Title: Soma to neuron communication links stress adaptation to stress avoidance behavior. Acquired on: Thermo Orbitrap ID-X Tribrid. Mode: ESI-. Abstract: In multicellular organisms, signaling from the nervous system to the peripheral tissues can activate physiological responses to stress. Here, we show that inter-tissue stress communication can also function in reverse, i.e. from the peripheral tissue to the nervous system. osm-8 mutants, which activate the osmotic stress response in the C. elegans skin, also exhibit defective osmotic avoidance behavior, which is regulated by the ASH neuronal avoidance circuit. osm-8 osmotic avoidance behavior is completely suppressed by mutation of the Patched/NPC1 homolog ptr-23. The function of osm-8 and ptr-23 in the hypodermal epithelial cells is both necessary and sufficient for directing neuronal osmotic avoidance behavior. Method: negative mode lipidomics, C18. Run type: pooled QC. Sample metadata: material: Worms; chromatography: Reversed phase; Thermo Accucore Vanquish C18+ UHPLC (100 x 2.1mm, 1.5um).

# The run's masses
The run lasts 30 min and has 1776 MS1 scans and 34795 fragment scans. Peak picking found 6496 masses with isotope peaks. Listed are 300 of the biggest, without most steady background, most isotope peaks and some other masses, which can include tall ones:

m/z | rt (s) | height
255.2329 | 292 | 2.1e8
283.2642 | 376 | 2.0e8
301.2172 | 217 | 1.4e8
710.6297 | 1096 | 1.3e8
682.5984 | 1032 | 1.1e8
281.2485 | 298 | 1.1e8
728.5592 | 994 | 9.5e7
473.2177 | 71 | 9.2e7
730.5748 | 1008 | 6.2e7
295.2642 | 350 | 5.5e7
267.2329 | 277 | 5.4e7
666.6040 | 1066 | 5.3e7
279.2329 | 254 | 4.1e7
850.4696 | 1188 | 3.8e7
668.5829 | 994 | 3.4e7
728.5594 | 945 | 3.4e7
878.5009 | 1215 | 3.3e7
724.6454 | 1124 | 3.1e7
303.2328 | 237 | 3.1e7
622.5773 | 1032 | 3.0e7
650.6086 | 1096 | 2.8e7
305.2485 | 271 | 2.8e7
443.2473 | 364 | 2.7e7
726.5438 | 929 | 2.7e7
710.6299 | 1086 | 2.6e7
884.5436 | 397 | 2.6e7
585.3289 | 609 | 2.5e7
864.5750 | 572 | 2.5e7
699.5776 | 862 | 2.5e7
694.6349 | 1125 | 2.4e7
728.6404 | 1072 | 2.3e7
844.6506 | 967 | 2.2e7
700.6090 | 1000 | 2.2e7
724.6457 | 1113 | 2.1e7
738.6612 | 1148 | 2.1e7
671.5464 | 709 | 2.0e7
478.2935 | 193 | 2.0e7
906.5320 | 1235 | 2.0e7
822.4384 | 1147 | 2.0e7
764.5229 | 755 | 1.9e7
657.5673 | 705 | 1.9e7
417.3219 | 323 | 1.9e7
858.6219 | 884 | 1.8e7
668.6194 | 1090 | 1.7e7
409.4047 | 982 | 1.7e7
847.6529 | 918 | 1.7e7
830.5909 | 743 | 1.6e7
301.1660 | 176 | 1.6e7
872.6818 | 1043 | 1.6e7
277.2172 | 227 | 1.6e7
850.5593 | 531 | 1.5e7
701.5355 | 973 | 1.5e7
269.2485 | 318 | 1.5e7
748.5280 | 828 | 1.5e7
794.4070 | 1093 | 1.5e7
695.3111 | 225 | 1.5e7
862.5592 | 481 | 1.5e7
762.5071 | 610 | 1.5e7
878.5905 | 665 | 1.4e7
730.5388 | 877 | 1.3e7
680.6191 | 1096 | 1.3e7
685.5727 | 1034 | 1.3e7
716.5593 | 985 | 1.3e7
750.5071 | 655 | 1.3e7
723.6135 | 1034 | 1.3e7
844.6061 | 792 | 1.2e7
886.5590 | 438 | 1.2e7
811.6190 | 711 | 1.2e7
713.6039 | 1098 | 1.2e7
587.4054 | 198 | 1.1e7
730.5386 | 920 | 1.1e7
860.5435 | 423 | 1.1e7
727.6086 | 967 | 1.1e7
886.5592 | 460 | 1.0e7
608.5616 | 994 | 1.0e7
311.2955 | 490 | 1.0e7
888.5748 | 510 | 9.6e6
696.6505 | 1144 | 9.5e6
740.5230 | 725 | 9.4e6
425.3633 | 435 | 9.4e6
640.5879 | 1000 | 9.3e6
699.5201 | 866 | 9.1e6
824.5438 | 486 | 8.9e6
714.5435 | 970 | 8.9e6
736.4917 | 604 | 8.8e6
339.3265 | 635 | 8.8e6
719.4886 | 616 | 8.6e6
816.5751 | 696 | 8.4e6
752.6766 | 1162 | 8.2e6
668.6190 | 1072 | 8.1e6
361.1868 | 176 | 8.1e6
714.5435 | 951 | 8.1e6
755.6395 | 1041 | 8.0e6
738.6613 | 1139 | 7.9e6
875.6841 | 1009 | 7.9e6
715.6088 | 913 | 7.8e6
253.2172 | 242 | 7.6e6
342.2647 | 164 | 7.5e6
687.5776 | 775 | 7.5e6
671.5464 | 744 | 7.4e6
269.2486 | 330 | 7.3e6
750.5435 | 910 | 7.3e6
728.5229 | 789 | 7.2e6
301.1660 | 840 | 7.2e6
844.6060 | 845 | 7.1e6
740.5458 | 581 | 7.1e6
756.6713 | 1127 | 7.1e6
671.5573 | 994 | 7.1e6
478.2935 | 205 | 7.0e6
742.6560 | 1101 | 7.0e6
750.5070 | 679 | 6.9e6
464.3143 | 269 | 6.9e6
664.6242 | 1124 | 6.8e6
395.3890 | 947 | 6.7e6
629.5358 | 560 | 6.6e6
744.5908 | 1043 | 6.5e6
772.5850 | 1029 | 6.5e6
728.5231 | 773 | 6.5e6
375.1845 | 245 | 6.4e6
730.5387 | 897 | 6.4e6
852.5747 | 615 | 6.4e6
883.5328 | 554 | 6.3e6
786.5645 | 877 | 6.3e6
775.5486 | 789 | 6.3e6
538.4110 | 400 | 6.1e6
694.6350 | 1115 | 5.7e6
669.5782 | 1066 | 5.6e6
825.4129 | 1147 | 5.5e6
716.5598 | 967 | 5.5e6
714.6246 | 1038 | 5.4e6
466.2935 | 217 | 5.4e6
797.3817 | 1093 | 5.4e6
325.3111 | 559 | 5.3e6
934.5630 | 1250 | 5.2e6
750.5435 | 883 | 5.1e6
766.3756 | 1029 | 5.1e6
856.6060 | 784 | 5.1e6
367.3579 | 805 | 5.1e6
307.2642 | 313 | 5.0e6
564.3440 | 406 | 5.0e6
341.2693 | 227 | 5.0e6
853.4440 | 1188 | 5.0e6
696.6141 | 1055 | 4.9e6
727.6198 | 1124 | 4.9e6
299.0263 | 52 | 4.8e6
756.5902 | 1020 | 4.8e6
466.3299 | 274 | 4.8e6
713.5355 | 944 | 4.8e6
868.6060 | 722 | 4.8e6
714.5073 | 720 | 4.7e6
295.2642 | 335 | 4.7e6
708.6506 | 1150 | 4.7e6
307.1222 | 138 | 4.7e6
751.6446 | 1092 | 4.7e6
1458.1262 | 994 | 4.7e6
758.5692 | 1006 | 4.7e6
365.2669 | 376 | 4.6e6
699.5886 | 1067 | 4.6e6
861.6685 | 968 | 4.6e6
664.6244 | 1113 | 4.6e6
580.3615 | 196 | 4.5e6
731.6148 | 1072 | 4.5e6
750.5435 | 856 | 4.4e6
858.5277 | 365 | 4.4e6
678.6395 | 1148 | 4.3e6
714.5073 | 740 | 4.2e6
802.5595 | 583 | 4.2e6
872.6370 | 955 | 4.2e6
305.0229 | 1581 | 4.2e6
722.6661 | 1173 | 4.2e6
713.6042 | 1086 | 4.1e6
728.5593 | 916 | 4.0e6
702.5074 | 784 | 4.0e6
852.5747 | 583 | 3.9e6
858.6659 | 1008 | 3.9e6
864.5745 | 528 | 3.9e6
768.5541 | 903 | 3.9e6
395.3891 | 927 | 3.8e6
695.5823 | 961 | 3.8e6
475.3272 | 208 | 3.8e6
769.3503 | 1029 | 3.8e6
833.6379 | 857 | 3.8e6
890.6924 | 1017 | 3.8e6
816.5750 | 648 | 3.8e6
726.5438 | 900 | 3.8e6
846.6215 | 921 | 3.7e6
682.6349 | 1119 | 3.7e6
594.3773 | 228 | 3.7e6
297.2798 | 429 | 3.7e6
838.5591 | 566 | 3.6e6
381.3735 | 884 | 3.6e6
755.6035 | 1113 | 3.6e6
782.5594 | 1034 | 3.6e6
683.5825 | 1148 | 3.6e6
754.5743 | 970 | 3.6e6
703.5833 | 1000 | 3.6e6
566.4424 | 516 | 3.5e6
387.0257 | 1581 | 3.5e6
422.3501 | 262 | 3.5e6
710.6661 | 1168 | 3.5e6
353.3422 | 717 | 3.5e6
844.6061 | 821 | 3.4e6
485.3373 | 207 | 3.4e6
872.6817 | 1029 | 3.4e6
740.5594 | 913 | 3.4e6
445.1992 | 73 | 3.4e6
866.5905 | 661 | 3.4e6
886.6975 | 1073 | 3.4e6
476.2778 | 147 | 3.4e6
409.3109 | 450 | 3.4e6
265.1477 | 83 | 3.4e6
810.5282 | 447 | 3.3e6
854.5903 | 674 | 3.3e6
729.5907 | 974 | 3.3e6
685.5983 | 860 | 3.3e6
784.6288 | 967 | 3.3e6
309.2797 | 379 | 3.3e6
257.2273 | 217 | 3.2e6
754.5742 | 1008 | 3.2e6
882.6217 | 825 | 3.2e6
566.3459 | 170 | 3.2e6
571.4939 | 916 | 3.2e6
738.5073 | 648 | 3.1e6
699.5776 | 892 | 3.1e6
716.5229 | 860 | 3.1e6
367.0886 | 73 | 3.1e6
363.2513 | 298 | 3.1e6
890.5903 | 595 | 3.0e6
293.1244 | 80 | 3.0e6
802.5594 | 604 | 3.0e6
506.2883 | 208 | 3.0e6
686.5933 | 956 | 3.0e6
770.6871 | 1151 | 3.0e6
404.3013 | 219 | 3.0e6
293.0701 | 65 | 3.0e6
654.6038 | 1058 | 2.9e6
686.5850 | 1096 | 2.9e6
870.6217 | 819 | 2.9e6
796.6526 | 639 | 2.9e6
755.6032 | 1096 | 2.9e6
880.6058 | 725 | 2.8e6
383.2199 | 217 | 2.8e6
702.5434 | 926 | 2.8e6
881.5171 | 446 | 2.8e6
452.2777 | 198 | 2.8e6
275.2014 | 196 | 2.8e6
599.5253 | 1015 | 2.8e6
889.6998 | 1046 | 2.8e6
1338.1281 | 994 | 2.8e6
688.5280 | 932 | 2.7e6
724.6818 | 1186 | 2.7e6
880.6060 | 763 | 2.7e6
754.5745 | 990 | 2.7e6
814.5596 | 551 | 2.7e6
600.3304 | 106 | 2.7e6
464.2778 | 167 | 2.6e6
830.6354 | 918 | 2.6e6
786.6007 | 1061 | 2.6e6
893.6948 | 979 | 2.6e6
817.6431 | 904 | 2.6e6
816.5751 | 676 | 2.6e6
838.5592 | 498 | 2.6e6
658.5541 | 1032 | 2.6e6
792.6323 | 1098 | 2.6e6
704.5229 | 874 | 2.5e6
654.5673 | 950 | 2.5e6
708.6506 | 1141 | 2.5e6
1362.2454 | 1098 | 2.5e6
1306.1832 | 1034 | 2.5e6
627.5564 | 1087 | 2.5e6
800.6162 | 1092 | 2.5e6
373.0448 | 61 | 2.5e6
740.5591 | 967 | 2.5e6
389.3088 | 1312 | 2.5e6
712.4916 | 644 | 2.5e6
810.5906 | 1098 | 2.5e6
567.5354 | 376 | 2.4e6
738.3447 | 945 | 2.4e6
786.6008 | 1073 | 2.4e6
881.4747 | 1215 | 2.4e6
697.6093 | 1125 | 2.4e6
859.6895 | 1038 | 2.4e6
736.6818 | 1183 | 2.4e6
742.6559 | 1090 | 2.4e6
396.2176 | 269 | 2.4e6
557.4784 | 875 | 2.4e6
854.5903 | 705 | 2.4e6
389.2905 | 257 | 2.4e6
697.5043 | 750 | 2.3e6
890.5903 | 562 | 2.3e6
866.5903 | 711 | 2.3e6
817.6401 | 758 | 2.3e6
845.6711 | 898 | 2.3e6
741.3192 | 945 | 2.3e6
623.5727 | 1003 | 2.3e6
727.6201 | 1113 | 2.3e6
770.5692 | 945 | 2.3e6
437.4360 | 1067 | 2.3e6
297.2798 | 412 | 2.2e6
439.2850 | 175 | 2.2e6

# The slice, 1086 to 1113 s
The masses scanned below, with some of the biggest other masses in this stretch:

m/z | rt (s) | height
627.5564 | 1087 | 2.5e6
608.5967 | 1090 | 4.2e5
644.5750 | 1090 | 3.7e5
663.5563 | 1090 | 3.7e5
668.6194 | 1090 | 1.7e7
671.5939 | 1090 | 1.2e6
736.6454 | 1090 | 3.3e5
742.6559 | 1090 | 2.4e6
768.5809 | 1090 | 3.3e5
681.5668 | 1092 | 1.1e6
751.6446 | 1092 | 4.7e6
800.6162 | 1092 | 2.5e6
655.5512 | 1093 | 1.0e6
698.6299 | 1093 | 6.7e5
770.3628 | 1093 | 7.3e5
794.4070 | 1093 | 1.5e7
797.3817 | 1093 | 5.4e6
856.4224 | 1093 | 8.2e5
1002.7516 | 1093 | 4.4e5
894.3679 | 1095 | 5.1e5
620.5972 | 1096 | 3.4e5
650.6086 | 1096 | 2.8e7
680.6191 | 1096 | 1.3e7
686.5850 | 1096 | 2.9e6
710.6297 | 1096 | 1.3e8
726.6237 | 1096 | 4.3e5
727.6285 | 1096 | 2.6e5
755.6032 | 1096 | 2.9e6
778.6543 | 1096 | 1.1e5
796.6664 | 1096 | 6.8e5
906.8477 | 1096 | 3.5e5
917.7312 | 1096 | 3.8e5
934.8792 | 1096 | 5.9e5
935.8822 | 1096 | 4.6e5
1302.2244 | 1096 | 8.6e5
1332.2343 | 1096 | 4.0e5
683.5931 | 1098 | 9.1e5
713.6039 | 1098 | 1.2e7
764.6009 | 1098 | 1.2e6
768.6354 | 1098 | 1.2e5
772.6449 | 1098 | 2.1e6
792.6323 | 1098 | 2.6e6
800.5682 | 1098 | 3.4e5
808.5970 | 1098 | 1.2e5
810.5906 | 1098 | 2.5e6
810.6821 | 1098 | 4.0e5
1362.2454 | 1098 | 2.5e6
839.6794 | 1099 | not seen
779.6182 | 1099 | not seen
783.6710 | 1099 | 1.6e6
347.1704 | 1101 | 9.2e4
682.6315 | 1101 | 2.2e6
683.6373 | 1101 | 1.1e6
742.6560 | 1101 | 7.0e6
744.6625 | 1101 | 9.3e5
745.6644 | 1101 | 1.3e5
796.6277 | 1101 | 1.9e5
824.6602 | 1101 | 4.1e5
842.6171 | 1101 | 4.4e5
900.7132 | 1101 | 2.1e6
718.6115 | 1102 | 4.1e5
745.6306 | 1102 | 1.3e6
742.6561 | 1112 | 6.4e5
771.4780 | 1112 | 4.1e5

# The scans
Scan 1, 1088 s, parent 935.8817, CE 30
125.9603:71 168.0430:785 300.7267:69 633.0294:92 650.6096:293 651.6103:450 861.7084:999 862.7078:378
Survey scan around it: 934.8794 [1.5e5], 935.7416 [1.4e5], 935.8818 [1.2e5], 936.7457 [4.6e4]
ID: Ion formula probably C59H116NO6-. What was isolated is the M+1 isotope of that ion. The spectrum may be mixed.

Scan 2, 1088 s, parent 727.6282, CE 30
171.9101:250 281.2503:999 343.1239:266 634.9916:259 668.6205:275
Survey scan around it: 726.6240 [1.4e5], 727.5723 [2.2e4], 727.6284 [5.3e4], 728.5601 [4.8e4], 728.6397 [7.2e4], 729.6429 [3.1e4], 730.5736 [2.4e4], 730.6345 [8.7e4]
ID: Ion formula probably C43H84NO7-. What was isolated is the M+1 isotope of that ion.

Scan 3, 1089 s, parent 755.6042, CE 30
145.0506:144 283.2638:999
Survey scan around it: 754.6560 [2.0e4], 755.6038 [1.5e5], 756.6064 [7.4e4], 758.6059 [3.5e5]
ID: Ion formula probably C44H83O9-. A better scan would help confirm this.
Peak formulas, by exact mass:
145.0506: C6H9O4-
283.2638: C18H35O2-

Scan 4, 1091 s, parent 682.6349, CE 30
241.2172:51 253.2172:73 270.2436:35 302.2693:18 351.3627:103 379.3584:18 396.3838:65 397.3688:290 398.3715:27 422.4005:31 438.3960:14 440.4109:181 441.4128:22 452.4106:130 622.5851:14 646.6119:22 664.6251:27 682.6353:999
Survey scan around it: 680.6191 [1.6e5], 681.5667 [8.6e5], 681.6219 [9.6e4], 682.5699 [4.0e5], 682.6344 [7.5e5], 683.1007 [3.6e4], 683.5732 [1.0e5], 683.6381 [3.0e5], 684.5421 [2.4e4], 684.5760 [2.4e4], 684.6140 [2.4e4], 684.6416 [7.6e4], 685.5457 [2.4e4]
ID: Ion formula C42H84NO5-; adduct and structure open.
Peak formulas, by exact mass:
241.2172: C15H29O2-
253.2172: C16H29O2-
270.2436: C16H32NO2-
302.2693: C17H36NO3-
351.3627: C24H47O-
379.3584: C25H47O2-
396.3838: C25H50NO2-
397.3688: C25H49O3-
422.4005: C27H52NO2-
438.3960: C27H52NO3-
440.4109: C27H54NO3-
452.4106: C28H54NO3-
664.6251: C42H82NO4-
682.6353: C42H84NO5- (precursor)

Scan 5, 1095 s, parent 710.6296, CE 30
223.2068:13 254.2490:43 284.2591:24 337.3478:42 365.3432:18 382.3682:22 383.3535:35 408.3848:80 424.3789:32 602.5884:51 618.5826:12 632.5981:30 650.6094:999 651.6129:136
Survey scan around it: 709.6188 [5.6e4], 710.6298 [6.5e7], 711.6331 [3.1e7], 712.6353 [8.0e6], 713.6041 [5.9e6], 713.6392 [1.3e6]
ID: Ion formula C43H84NO6-; adduct and structure open.
Peak formulas, by exact mass:
254.2490: C16H32NO-
337.3478: C23H45O-
408.3848: C26H50NO2-
602.5884: C40H76NO2-
650.6094: C41H80NO4-

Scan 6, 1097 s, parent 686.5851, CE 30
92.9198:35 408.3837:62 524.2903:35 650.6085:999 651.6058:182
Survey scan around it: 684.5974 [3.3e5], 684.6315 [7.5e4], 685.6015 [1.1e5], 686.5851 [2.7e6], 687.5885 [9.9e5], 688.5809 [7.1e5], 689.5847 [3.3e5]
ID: Elutes with scan 5, and the two masses fit one molecule, C41H81NO4, as [M+CH3COO]- there and [M+Cl]- here. The ion is then C41H81ClNO4-.
Peak formulas, by exact mass:
408.3837: C26H50NO2-
650.6085: C41H80NO4-

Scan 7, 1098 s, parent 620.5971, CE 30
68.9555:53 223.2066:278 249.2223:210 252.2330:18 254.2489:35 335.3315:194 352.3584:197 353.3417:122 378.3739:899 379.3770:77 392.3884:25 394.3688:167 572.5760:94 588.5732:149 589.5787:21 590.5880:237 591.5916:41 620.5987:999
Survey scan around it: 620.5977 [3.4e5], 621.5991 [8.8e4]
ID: Ion formula C40H78NO3-; adduct and structure open.
Peak formulas, by exact mass:
223.2066: C15H27O-
249.2223: C17H29O-
335.3315: C23H43O-
352.3584: C23H46NO-
353.3417: C23H45O2-
378.3739: C25H48NO-
394.3688: C25H48NO2-
572.5760: C39H74NO-
588.5732: C39H74NO2-
590.5880: C39H76NO2-
620.5987: C40H78NO3- (precursor)

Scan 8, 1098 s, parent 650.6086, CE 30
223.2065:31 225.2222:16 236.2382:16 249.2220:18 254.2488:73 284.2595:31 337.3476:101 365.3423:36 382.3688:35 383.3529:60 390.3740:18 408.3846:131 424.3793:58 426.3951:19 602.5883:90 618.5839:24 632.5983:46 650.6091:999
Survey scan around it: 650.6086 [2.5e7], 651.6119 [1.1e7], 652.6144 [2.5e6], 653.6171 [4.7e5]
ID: Appears at about the same time as scan 5, and the two masses fit one molecule, C41H81NO4, as [M+CH3COO]- there and [M-H]- here. That would make the ion C41H80NO4-.
Peak formulas, by exact mass:
223.2065: C15H27O-
225.2222: C15H29O-
236.2382: C16H30N-
249.2220: C17H29O-
254.2488: C16H32NO-
284.2595: C17H34NO2-
337.3476: C23H45O-
365.3423: C24H45O2-
382.3688: C24H48NO2-
383.3529: C24H47O3-
390.3740: C26H48NO-
408.3846: C26H50NO2-
424.3793: C26H50NO3-
426.3951: C26H52NO3-
602.5883: C40H76NO2-
618.5839: C40H76NO3-
632.5983: C41H78NO3-
650.6091: C41H80NO4- (precursor)

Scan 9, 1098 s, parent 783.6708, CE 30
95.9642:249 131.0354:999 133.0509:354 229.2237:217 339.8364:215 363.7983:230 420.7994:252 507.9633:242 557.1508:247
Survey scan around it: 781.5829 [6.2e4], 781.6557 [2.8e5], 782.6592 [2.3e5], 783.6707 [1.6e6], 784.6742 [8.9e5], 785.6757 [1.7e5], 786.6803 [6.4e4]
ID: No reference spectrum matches. No confident formula.

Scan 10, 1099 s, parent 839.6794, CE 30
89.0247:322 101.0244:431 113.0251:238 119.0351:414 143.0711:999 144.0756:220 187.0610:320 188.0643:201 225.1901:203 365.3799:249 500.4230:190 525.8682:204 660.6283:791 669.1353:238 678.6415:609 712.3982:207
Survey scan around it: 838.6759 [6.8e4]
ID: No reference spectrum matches. No confident formula.

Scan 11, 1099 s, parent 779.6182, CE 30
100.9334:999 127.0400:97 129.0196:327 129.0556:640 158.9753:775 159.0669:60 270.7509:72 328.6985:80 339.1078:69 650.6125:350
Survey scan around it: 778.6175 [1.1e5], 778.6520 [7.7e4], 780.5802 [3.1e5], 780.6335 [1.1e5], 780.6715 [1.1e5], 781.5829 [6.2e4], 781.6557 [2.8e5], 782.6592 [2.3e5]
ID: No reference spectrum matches. No confident formula.

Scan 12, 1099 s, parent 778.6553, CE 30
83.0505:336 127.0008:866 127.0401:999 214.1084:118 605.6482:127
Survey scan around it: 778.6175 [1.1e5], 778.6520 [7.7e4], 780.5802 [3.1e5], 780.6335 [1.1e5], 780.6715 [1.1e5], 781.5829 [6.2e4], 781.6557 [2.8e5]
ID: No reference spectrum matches. No confident formula. The spectrum may be mixed.

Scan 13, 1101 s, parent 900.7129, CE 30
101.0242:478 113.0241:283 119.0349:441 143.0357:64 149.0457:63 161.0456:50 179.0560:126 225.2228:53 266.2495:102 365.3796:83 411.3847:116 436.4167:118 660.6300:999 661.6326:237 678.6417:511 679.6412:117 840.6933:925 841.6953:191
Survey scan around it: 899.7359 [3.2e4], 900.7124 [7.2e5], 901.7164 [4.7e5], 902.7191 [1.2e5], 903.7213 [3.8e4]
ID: Ion C51H98NO11-, likely [M+CH3COO]- of C49H95NO9; structure open.
Peak formulas, by exact mass:
101.0242: C4H5O3-
113.0241: C5H5O3-
119.0349: C4H7O4-
143.0357: C6H7O4-
149.0457: C5H9O5-
161.0456: C6H9O5-
179.0560: C6H11O6-
225.2228: C15H29O-
266.2495: C17H32NO-
365.3796: C25H49O-
411.3847: C26H51O3-
436.4167: C28H54NO2-
660.6300: C43H82NO3-
678.6417: C43H84NO4-
840.6933: C49H94NO9-

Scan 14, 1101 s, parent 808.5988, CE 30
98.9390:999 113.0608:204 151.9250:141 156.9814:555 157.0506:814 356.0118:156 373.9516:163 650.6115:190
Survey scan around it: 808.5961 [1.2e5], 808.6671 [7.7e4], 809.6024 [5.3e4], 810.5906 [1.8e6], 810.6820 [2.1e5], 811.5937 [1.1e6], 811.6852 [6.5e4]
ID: Ion formula probably C44H88ClNO7P-. This ion alone may not settle the call.

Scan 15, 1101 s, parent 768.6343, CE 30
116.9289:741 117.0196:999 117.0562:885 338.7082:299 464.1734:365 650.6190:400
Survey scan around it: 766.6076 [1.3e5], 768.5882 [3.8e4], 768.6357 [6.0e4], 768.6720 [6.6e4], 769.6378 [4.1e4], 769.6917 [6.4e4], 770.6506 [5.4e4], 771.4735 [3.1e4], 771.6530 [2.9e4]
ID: Probably HexCer 39:1;O2, C45H87NO8, as [M-H]-. A better scan would help confirm this. The spectrum may be mixed.
Peak formulas, by exact mass:
117.0196: C4H5O4-
117.0562: C5H9O3-

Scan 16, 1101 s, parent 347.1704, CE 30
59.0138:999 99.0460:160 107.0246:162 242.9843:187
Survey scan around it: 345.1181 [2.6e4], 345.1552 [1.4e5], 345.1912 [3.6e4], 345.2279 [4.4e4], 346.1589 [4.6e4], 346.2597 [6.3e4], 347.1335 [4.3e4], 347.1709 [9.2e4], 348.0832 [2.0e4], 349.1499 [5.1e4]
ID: Ion formula probably C16H27O8-.
Peak formulas, by exact mass:
59.0138: C2H3O2-
99.0460: C5H7O2-

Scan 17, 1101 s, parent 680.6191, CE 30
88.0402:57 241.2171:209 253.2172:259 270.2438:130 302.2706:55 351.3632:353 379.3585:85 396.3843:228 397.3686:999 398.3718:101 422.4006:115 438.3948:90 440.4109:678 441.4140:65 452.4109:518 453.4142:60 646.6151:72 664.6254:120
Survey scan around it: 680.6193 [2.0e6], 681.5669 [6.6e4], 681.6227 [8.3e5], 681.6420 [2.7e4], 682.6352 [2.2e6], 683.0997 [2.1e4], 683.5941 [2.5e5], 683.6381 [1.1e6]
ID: Ion formula C42H82NO5-; adduct and structure open.
Peak formulas, by exact mass:
88.0402: C3H6NO2-
241.2171: C15H29O2-
253.2172: C16H29O2-
270.2438: C16H32NO2-
302.2706: C17H36NO3-
351.3632: C24H47O-
379.3585: C25H47O2-
396.3843: C25H50NO2-
397.3686: C25H49O3-
422.4006: C27H52NO2-
438.3948: C27H52NO3-
440.4109: C27H54NO3-
452.4109: C28H54NO3-

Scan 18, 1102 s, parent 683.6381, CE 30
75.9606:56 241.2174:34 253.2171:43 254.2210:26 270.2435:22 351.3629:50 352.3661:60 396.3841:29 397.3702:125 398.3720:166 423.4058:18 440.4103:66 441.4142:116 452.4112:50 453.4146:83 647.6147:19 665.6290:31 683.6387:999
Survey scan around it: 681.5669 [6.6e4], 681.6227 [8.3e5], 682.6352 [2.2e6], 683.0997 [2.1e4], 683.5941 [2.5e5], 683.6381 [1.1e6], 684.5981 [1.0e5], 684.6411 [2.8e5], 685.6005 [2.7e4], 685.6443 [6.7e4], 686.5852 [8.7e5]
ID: Ion formula C42H84NO5-; adduct and structure open. What was isolated is the M+1 isotope of that ion.

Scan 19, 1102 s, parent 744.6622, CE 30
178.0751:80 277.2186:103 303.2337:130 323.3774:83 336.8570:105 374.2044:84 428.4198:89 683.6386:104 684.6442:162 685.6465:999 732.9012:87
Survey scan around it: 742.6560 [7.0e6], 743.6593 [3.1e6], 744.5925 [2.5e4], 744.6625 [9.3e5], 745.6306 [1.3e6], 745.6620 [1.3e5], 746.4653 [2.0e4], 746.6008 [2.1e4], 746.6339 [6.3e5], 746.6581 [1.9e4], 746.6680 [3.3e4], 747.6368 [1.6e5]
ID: Ion formula probably C44H88NO7-. What was isolated is the M+2 isotope of that ion.

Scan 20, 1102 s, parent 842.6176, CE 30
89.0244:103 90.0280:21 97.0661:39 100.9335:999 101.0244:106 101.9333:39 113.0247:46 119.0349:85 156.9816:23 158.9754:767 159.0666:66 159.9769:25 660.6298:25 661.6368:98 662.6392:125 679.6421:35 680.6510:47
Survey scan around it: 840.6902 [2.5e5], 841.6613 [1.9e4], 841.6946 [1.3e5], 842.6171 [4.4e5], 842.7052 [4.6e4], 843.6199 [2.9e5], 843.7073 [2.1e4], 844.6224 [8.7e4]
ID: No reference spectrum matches. No confident formula.

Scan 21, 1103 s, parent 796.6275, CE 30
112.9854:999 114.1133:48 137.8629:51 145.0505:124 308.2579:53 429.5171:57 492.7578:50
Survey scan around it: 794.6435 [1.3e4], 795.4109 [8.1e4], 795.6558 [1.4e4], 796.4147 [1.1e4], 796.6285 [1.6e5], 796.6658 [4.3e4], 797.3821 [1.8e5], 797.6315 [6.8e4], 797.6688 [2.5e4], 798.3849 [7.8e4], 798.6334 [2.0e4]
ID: A weak lead: Cer 42:0;O4, C42H85NO5, [M+CF3COO]-. This ion alone may not settle the call. The spectrum may be mixed.
Peak formulas, by exact mass:
112.9854: C2F3O2-
145.0505: C6H9O4-
308.2579: C17H33F3N-

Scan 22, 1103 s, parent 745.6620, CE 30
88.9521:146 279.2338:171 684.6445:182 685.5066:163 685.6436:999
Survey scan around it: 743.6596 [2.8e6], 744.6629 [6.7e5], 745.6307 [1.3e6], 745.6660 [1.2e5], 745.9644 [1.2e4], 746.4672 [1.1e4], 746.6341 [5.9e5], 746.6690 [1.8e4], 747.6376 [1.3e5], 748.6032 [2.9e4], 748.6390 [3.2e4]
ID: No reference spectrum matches. Ranked ion formulas (unconfirmed): C48H90O3P- 0.18. The spectrum may be mixed.

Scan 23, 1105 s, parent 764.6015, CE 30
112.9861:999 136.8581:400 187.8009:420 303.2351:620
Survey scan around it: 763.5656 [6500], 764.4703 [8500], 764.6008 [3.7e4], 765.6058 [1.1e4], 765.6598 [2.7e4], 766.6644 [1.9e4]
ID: Comes out with scan 5, and the two masses fit one molecule, C41H81NO4, as [M+CH3COO]- there and [M+CF3COO]- here. That would make the ion C43H81F3NO6-.
Peak formulas, by exact mass:
112.9861: C2F3O2-
303.2351: C17H32FO3-

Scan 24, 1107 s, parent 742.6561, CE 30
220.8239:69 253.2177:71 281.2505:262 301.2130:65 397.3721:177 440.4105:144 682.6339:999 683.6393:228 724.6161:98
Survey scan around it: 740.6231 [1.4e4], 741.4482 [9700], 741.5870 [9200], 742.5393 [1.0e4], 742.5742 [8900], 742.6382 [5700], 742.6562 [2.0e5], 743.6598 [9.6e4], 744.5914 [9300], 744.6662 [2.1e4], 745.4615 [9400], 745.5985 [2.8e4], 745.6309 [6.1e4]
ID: Lipid Cer 42:0;O4 (C42H85NO5, [M+CH3COO]-); chains and positions are not fixed.
Peak formulas, by exact mass:
253.2177: C16H29O2-
397.3721: C28H47N-•
440.4105: C27H54NO3-
682.6339: C42H84NO5-

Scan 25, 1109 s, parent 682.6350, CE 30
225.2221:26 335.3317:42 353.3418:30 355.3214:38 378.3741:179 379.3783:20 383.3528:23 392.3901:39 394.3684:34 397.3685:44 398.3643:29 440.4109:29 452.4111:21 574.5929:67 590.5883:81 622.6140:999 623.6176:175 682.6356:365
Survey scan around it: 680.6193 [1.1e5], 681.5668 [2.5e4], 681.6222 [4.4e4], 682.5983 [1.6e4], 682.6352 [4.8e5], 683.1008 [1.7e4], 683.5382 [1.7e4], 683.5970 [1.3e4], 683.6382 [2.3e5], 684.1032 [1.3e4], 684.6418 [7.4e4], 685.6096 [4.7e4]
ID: Appears at about the same time as scan 24, whose fragments include this mass, so it may be a piece broken off in the ion source. From this scan alone: Ion formula C42H84NO5-; adduct and structure open. Likely class: Sphingolipids.
Peak formulas, by exact mass:
335.3317: C23H43O-
378.3741: C25H48NO-
397.3685: C25H49O3-
574.5929: C39H76NO-
590.5883: C39H76NO2-
622.6140: C40H80NO3-
682.6356: C42H84NO5- (precursor)

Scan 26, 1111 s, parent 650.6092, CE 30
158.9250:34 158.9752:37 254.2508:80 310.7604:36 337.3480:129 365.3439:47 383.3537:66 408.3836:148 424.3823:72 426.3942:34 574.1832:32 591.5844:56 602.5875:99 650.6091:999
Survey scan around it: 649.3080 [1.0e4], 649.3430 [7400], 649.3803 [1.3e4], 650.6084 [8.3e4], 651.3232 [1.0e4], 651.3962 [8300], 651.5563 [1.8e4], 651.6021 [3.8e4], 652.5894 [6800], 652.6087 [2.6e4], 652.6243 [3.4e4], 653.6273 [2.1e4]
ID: This mass peaks at the same time as that of scan 5, and together they fit one molecule, C41H81NO4, as [M+CH3COO]- there and [M-H]- here. The ion is then C41H80NO4-.
Peak formulas, by exact mass:
337.3480: C23H45O-
383.3537: C24H47O3-
408.3836: C26H50NO2-
426.3942: C26H52NO3-
602.5875: C40H76NO2-
650.6091: C41H80NO4- (precursor)

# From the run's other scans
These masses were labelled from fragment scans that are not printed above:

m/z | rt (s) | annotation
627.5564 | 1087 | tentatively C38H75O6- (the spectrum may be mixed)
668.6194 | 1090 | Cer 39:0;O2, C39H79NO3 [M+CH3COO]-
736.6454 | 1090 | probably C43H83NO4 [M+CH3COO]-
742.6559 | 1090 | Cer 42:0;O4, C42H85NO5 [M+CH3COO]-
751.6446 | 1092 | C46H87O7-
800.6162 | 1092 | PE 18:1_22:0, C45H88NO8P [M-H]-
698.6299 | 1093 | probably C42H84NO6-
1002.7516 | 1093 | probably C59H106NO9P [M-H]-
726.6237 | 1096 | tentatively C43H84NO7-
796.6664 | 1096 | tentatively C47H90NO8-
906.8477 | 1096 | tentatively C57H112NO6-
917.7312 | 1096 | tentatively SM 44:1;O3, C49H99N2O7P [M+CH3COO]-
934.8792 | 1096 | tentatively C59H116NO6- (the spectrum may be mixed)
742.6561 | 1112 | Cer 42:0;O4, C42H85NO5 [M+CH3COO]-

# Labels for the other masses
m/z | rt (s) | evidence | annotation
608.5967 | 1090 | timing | probably [M-H]- of the molecule that gives 668.6194 (Cer 39:0;O2)
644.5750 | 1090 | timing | probably [M+Cl]- of the molecule that gives 668.6194 (Cer 39:0;O2)
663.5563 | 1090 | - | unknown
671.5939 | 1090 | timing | probably [M+NO3]- of the molecule that gives 668.6194 (Cer 39:0;O2)
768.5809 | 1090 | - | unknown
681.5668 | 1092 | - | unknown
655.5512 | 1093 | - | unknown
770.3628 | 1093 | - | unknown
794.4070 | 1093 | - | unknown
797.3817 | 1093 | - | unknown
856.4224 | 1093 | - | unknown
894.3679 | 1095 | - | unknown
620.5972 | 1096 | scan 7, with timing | probably [M-H]- of the molecule that gives 680.6191 (C40H79NO3)
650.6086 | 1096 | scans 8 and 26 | probably C41H81NO4 [M-H]-
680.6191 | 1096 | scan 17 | C42H82NO5-, which with 620.5972 and 683.5931 fits [M+CH3COO]- of C40H79NO3
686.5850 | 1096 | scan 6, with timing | probably [M+Cl]- of the molecule that gives 650.6086 (C41H81NO4)
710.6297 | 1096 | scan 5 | C43H84NO6-
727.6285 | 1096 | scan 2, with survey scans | probably an isotope peak of 726.6237
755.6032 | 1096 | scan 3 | tentatively C44H83O9-
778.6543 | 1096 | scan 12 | unknown
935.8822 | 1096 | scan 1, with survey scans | probably an isotope peak of 934.8792
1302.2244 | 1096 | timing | probably [2M-H]- of the molecule that gives 650.6086 (C41H81NO4)
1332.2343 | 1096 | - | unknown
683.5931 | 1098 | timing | probably [M+NO3]- of the molecule that gives 680.6191 (C40H79NO3)
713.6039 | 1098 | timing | probably [M+NO3]- of the molecule that gives 650.6086 (C41H81NO4)
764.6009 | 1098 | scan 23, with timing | probably [M+CF3COO]- of the molecule that gives 650.6086 (C41H81NO4)
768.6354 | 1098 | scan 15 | likely HexCer 39:1;O2, C45H87NO8 [M-H]- (the spectrum may be mixed)
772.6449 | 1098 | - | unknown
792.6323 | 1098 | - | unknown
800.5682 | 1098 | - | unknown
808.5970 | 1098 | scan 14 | tentatively C44H88ClNO7P-
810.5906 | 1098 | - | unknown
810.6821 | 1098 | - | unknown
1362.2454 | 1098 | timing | probably [2M-H]- of the molecule that gives 726.6237 (tentatively C42H83NO5)
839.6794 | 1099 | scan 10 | unknown
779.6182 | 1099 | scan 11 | unknown
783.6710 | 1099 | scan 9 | unknown
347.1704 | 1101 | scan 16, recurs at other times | tentatively C16H27O8- (perhaps background, or a peak's tail)
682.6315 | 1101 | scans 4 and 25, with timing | C42H84NO5-, probably an in-source fragment of the molecule that gives 742.6560 (Cer 42:0;O4)
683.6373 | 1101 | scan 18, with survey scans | probably an isotope peak of 682.6315
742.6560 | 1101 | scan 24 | Cer 42:0;O4, C42H85NO5 [M+CH3COO]-
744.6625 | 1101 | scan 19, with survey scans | probably an isotope peak of 742.6560
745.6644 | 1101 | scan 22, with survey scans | probably an isotope peak of 742.6560
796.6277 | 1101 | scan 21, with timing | probably [M+CF3COO]- of the molecule that gives 742.6560 (Cer 42:0;O4)
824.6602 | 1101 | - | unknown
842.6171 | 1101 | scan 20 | unknown
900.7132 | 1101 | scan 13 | probably C49H95NO9 [M+CH3COO]-
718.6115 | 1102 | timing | probably [M+Cl]- of the molecule that gives 742.6560 (Cer 42:0;O4)
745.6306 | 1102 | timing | probably [M+NO3]- of the molecule that gives 742.6560 (Cer 42:0;O4)
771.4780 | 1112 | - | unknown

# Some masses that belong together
- At 1090 s, 4 masses probably come from one molecule, Cer 39:0;O2 (C39H79NO3): 668.6194 [M+CH3COO]-, 608.5967 [M-H]-, 644.5750 [M+Cl]- and 671.5939 [M+NO3]-.
- At 1096 s, 5 masses probably come from one molecule, C41H81NO4: 650.6086 [M-H]-, 686.5850 [M+Cl]-, 713.6039 [M+NO3]-, 764.6009 [M+CF3COO]- and 1302.2244 [2M-H]-.
- At 1096 s, 3 masses probably come from one molecule, C40H79NO3: 680.6191 [M+CH3COO]-, 620.5972 [M-H]- and 683.5931 [M+NO3]-.
- At 1096 s, 2 masses probably come from one molecule, C42H83NO5: 726.6237 [M+HCOO]- and 1362.2454 [2M-H]-.
- At 1101 s, 5 masses probably come from one molecule, Cer 42:0;O4 (C42H85NO5): 742.6560 [M+CH3COO]-, 718.6115 [M+Cl]-, 745.6306 [M+NO3]-, 796.6277 [M+CF3COO]- and 682.6315 fragment.